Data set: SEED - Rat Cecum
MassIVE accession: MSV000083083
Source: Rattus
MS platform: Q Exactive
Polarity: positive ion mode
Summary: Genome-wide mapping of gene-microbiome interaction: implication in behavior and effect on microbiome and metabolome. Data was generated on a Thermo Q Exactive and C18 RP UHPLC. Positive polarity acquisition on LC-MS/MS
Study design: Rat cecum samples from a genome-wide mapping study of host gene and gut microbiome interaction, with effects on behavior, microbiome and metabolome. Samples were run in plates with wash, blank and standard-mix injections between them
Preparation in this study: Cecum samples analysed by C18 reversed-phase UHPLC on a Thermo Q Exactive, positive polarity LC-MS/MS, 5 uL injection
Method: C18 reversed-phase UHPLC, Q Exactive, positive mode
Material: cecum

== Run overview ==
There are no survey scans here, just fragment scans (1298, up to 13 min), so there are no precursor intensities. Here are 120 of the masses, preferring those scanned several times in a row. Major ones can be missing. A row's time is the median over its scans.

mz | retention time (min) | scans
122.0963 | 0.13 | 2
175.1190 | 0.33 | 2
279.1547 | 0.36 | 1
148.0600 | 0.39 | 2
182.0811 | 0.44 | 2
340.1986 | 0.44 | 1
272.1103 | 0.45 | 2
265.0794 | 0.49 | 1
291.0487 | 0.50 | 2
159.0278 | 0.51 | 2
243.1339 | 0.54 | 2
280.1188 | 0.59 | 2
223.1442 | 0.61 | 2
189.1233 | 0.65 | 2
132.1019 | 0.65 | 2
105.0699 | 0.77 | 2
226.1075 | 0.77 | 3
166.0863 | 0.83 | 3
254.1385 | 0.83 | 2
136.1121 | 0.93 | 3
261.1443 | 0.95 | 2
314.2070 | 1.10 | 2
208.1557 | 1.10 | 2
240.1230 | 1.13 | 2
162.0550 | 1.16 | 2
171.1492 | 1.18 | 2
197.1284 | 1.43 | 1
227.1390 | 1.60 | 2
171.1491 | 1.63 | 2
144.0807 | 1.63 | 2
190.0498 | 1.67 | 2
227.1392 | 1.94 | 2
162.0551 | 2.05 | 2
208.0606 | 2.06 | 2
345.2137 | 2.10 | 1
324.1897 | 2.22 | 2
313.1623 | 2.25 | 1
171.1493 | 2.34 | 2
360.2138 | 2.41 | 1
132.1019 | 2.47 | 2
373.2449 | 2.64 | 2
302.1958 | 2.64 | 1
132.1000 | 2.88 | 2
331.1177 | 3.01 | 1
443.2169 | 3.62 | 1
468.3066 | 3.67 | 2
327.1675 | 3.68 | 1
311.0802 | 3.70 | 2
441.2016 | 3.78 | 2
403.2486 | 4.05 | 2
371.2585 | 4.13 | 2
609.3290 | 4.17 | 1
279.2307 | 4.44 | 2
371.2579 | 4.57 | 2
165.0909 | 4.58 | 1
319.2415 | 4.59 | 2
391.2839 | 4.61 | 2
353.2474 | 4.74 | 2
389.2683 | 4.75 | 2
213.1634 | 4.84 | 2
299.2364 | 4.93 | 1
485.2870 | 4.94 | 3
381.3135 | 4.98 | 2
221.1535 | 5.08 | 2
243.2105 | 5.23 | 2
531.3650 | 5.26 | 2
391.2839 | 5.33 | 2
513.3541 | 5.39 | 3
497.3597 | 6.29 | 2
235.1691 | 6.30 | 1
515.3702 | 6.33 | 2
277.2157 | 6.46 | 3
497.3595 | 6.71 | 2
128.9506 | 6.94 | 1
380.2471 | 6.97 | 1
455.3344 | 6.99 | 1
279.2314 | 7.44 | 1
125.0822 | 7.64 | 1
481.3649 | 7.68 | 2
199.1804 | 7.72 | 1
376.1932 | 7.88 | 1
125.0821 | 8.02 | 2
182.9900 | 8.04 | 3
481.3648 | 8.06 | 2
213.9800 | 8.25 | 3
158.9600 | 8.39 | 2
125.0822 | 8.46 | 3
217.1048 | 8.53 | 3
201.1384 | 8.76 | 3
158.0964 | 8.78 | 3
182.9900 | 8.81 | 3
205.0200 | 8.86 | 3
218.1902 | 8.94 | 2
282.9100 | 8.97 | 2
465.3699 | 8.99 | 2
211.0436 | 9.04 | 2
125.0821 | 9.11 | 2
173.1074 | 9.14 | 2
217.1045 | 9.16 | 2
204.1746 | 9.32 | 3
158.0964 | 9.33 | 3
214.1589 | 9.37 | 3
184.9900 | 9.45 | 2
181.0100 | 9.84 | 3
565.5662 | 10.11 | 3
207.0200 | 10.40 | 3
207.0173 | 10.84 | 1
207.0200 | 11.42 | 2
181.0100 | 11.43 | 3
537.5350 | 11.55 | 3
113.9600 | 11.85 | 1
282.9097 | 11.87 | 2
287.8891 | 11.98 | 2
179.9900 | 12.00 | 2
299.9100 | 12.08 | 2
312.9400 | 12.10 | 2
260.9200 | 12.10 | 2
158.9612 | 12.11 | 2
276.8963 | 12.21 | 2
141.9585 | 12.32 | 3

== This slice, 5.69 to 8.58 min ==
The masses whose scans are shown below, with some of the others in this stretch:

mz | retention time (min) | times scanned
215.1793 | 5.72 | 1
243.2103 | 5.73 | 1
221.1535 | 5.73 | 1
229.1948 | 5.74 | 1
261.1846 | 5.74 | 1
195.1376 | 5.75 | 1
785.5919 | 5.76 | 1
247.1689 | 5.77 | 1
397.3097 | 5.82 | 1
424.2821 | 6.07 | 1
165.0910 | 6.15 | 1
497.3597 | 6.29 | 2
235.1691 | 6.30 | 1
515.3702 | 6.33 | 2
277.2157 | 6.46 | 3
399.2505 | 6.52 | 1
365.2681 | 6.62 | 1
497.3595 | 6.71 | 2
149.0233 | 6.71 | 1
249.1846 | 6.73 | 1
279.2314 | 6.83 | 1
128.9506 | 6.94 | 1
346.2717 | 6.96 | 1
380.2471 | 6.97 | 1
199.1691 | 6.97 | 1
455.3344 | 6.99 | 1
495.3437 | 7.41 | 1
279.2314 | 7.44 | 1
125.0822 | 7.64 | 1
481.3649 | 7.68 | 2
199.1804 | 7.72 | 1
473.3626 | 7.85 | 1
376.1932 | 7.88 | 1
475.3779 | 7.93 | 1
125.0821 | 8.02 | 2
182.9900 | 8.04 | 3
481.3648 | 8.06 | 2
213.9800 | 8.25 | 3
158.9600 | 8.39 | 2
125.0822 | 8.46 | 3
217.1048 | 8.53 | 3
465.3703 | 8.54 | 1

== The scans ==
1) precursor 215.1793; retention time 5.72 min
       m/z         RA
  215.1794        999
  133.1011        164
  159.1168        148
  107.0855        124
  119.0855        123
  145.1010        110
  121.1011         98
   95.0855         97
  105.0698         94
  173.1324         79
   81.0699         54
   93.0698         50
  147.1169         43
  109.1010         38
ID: The ion is C16H23+.
Annotated peaks: m/z 215.1794 C16H23+ (precursor) | m/z 173.1324 C13H17+ loss of C3H6 | m/z 159.1168 C12H15+ loss of C4H8 | m/z 147.1169 C11H15+ loss of C5H8 | m/z 145.1010 C11H13+ loss of C5H10 | m/z 133.1011 C10H13+ loss of C6H10 | m/z 121.1011 C9H13+ loss of C7H10 | m/z 119.0855 C9H11+ loss of C7H12 | m/z 109.1010 C8H13+ loss of C8H10 | m/z 107.0855 C8H11+ loss of C8H12 | m/z 105.0698 C8H9+ loss of C8H14 | m/z 95.0855 C7H11+ loss of C9H12 | m/z 93.0698 C7H9+ loss of C9H14 | m/z 81.0699 C6H9+ loss of C10H14

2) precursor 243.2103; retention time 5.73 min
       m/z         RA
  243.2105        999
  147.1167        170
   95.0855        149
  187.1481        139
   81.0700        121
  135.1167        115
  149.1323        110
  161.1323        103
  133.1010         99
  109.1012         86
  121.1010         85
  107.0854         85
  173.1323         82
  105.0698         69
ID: The ion is C18H27+.
Annotated peaks: m/z 243.2105 C18H27+ (precursor) | m/z 187.1481 C14H19+ loss of C4H8 | m/z 173.1323 C13H17+ loss of C5H10 | m/z 161.1323 C12H17+ loss of C6H10 | m/z 149.1323 C11H17+ loss of C7H10 | m/z 147.1167 C11H15+ loss of C7H12 | m/z 135.1167 C10H15+ loss of C8H12 | m/z 133.1010 C10H13+ loss of C8H14 | m/z 121.1010 C9H13+ loss of C9H14 | m/z 109.1012 C8H13+ loss of C10H14 | m/z 107.0854 C8H11+ loss of C10H16 | m/z 105.0698 C8H9+ loss of C10H18 | m/z 95.0855 C7H11+ loss of C11H16 | m/z 81.0700 C6H9+ loss of C12H18

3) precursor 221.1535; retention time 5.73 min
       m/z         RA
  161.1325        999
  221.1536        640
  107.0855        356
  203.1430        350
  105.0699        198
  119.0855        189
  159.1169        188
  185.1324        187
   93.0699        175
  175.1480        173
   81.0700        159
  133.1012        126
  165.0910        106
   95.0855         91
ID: The ion is C14H21O2+.
Annotated peaks: m/z 221.1536 C14H21O2+ (precursor) | m/z 203.1430 C14H19O+ loss of H2O | m/z 185.1324 C14H17+ loss of 2 H2O | m/z 175.1480 C13H19+ loss of CH2O2 | m/z 165.0910 C10H13O2+ loss of C4H8 | m/z 161.1325 C12H17+ loss of C2H4O2 | m/z 159.1169 C12H15+ loss of C2H6O2 | m/z 133.1012 C10H13+ loss of C4H8O2 | m/z 119.0855 C9H11+ loss of C5H10O2 | m/z 107.0855 C8H11+ loss of C6H10O2 | m/z 105.0699 C8H9+ loss of C6H12O2 | m/z 95.0855 C7H11+ loss of C7H10O2 | m/z 93.0699 C7H9+ loss of C7H12O2 | m/z 81.0700 C6H9+ loss of C8H12O2

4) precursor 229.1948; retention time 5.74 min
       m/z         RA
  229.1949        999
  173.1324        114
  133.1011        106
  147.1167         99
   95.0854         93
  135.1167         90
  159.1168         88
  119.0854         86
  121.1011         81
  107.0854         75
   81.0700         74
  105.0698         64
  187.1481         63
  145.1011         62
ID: The ion is C17H25+.
Annotated peaks: m/z 229.1949 C17H25+ (precursor) | m/z 187.1481 C14H19+ loss of C3H6 | m/z 173.1324 C13H17+ loss of C4H8 | m/z 159.1168 C12H15+ loss of C5H10 | m/z 147.1167 C11H15+ loss of C6H10 | m/z 145.1011 C11H13+ loss of C6H12 | m/z 135.1167 C10H15+ loss of C7H10 | m/z 133.1011 C10H13+ loss of C7H12 | m/z 121.1011 C9H13+ loss of C8H12 | m/z 119.0854 C9H11+ loss of C8H14 | m/z 107.0854 C8H11+ loss of C9H14 | m/z 105.0698 C8H9+ loss of C9H16 | m/z 95.0854 C7H11+ loss of C10H14 | m/z 81.0700 C6H9+ loss of C11H16

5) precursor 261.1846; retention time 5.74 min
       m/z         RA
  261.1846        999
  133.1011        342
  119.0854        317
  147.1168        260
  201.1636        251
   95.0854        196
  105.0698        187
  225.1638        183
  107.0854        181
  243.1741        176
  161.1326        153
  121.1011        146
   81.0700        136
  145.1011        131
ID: The ion is C17H25O2+. Possibly formed in the source.
Annotated peaks: m/z 261.1846 C17H25O2+ (precursor) | m/z 243.1741 C17H23O+ loss of H2O | m/z 225.1638 C17H21+ loss of 2 H2O | m/z 201.1636 C15H21+ loss of C2H4O2 | m/z 161.1326 C12H17+ loss of C5H8O2 | m/z 147.1168 C11H15+ loss of C6H10O2 | m/z 145.1011 C11H13+ loss of C6H12O2 | m/z 133.1011 C10H13+ loss of C7H12O2 | m/z 121.1011 C9H13+ loss of C8H12O2 | m/z 119.0854 C9H11+ loss of C8H14O2 | m/z 107.0854 C8H11+ loss of C9H14O2 | m/z 105.0698 C8H9+ loss of C9H16O2 | m/z 95.0854 C7H11+ loss of C10H14O2 | m/z 81.0700 C6H9+ loss of C11H16O2

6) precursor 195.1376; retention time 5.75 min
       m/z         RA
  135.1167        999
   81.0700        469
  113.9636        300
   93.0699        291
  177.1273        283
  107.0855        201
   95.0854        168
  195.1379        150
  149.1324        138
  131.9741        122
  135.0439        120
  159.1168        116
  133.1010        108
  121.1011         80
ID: The ion is C12H19O2+. Class: Lactones.
Annotated peaks: m/z 195.1379 C12H19O2+ (precursor) | m/z 177.1273 C12H17O+ loss of H2O | m/z 159.1168 C12H15+ loss of 2 H2O | m/z 149.1324 C11H17+ loss of CH2O2 | m/z 135.1167 C10H15+ loss of C2H4O2 | m/z 133.1010 C10H13+ loss of C2H6O2 | m/z 121.1011 C9H13+ loss of C3H6O2 | m/z 107.0855 C8H11+ loss of C4H8O2 | m/z 95.0854 C7H11+ loss of C5H8O2 | m/z 93.0699 C7H9+ loss of C5H10O2 | m/z 81.0700 C6H9+ loss of C6H10O2

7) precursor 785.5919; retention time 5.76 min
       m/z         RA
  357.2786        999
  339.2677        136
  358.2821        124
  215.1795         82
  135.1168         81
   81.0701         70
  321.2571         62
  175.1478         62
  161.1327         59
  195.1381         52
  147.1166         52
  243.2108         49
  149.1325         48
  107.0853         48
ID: The ion is C48H81O8+.
Annotated peaks: m/z 357.2786 C24H37O2+ | m/z 339.2677 C24H35O+ | m/z 321.2571 C24H33+ | m/z 243.2108 C18H27+ | m/z 215.1795 C16H23+ | m/z 195.1381 C12H19O2+ | m/z 175.1478 C13H19+ | m/z 161.1327 C12H17+ | m/z 149.1325 C11H17+ | m/z 147.1166 C11H15+ | m/z 135.1168 C10H15+ | m/z 107.0853 C8H11+ | m/z 81.0701 C6H9+

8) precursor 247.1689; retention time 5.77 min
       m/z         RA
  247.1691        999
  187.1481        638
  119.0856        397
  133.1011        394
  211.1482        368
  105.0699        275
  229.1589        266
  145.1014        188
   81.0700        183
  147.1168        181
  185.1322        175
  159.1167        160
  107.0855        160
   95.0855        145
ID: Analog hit: 7-methylidene-10-oxo-4-propan-2-ylundec-5-enoic acid | C=C(C=CC(CCC(=O)O)C(C)C)CCC(C)=O | [M+H-H2O]+ | delta +12.0000 | +C. That gives C16H23O2+. The scaffold is a hypothesis.
Annotated peaks: m/z 247.1691 C16H23O2+ (precursor) | m/z 229.1589 C16H21O+ loss of H2O | m/z 211.1482 C16H19+ loss of 2 H2O | m/z 187.1481 C14H19+ loss of C2H4O2 | m/z 185.1322 C14H17+ loss of C2H6O2 | m/z 159.1167 C12H15+ loss of C4H8O2 | m/z 147.1168 C11H15+ loss of C5H8O2 | m/z 145.1014 C11H13+ loss of C5H10O2 | m/z 133.1011 C10H13+ loss of C6H10O2 | m/z 119.0856 C9H11+ loss of C7H12O2 | m/z 107.0855 C8H11+ loss of C8H12O2 | m/z 105.0699 C8H9+ loss of C8H14O2 | m/z 95.0855 C7H11+ loss of C9H12O2 | m/z 81.0700 C6H9+ loss of C10H14O2

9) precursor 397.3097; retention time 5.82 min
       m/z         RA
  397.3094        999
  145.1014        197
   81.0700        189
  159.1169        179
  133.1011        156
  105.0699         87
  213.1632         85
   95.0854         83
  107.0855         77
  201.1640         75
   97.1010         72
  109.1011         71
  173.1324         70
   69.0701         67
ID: The ion is C27H41O2+.
Candidates, with the chance of each: 3beta,7alpha-Dihydroxy-5-cholestenoate, CC(CCCC(C)C1CCC2C3C(O)C=C4CC(O)CCC4(C)C3CCC12C)C(=O)O as [M+H-2H2O]+ 0.22 | CC(CCCC(C)C1CCC2C3C=CC4=CC(O)CCC4(C)C3CCC12C)C(=O)O as [M+H-H2O]+ 0.04 | 3beta,4beta-dihydroxycholest-5-en-26-oate, CC(CCCC(C)C1CCC2C3CC=C4C(O)C(O)CCC4(C)C3CCC12C)C(=O)O as [M+H-2H2O]+ 0.04 | other 0.70
Annotated peaks: m/z 397.3094 C27H41O2+ (precursor) | m/z 213.1632 C16H21+ loss of C11H20O2 | m/z 201.1640 C15H21+ loss of C12H20O2 | m/z 173.1324 C13H17+ | m/z 159.1169 C12H15+ | m/z 145.1014 C11H13+ | m/z 133.1011 C10H13+ | m/z 109.1011 C8H13+ | m/z 107.0855 C8H11+ | m/z 105.0699 C8H9+ | m/z 97.1010 C7H13+ | m/z 95.0854 C7H11+ | m/z 81.0700 C6H9+ | m/z 69.0701 C5H9+

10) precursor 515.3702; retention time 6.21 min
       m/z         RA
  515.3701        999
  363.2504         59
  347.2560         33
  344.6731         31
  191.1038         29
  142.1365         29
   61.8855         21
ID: Tentative composition C30H52NaO5+. This ion alone may not settle the call.
Annotated peaks: m/z 515.3701 C30H52NaO5+ (precursor) | m/z 363.2504 C20H36NaO4+ loss of C10H16O | m/z 347.2560 C20H36NaO3+ loss of C10H16O2 | m/z 191.1038 C10H16NaO2+

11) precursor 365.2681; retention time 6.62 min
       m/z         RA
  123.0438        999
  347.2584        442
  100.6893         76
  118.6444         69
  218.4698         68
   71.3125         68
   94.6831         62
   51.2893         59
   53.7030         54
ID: The ion is C22H37O4+.
Annotated peaks: m/z 347.2584 C22H35O3+ loss of H2O | m/z 123.0438 C7H7O2+

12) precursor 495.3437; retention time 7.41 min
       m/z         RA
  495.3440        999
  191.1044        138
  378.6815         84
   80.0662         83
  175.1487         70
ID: The ion is C30H48NaO4+.
Annotated peaks: m/z 495.3440 C30H48NaO4+ (precursor) | m/z 191.1044 C10H16NaO2+ | m/z 175.1487 C13H19+

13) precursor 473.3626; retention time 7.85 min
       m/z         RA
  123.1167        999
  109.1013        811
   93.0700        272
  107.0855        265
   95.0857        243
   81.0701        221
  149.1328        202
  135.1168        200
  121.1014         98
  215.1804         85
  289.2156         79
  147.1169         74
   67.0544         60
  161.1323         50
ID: The ion is C30H49O4+.
Annotated peaks: m/z 289.2156 C19H29O2+ loss of C11H20O2 | m/z 215.1804 C16H23+ | m/z 161.1323 C12H17+ | m/z 149.1328 C11H17+ | m/z 147.1169 C11H15+ | m/z 135.1168 C10H15+ | m/z 123.1167 C9H15+ | m/z 121.1014 C9H13+ | m/z 109.1013 C8H13+ | m/z 107.0855 C8H11+ | m/z 95.0857 C7H11+ | m/z 93.0700 C7H9+ | m/z 81.0701 C6H9+ | m/z 67.0544 C5H7+

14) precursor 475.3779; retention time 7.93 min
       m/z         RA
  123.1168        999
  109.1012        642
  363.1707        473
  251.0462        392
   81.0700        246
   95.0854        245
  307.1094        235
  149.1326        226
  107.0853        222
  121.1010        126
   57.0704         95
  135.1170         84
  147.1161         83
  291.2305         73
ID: The ion is C30H51O4+.
Annotated peaks: m/z 149.1326 C11H17+ | m/z 147.1161 C11H15+ | m/z 135.1170 C10H15+ | m/z 123.1168 C9H15+ | m/z 121.1010 C9H13+ | m/z 109.1012 C8H13+ | m/z 107.0853 C8H11+ | m/z 95.0854 C7H11+ | m/z 81.0700 C6H9+ | m/z 57.0704 C4H9+

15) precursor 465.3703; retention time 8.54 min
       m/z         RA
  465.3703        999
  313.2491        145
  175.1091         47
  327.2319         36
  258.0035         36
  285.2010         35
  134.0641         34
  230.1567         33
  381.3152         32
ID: The ion is C30H50NaO2+.
Annotated peaks: m/z 465.3703 C30H50NaO2+ (precursor) | m/z 381.3152 C27H41O+ | m/z 313.2491 C20H34NaO+ loss of C10H16O | m/z 175.1091 C10H16NaO+

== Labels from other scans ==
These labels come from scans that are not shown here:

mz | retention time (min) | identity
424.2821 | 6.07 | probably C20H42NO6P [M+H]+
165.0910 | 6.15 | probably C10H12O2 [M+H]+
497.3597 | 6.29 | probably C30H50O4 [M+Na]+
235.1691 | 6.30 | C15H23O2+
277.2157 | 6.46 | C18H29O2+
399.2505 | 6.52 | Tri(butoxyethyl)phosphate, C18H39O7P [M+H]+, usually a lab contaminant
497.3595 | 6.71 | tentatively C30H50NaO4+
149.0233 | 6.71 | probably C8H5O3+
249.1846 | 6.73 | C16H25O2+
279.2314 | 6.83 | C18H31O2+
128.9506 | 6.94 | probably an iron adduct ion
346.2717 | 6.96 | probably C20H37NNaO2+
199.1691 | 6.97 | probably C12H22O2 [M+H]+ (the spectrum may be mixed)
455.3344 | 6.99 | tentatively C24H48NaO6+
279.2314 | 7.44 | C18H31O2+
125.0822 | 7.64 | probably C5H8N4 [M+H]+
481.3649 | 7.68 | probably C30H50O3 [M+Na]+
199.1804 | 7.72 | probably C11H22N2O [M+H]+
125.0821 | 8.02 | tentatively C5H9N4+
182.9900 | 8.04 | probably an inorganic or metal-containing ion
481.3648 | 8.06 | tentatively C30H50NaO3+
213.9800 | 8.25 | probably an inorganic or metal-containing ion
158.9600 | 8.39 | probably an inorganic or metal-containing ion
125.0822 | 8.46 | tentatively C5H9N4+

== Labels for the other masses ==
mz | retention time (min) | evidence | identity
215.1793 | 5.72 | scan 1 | C16H23+
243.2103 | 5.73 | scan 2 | C18H27+
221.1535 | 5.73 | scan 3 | C14H21O2+
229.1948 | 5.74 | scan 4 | C17H25+
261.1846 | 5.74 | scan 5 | C17H25O2+
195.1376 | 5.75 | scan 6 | C12H19O2+
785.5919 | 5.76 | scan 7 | C48H81O8+
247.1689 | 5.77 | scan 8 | C16H23O2+
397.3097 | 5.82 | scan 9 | C27H41O2+
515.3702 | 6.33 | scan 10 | tentatively C30H52NaO5+
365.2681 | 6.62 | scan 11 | C22H37O4+
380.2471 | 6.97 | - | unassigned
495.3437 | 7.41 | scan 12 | C30H48NaO4+
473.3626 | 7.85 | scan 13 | C30H49O4+
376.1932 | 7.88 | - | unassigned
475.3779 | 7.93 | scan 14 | C30H51O4+
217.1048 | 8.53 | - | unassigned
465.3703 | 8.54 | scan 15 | C30H50NaO2+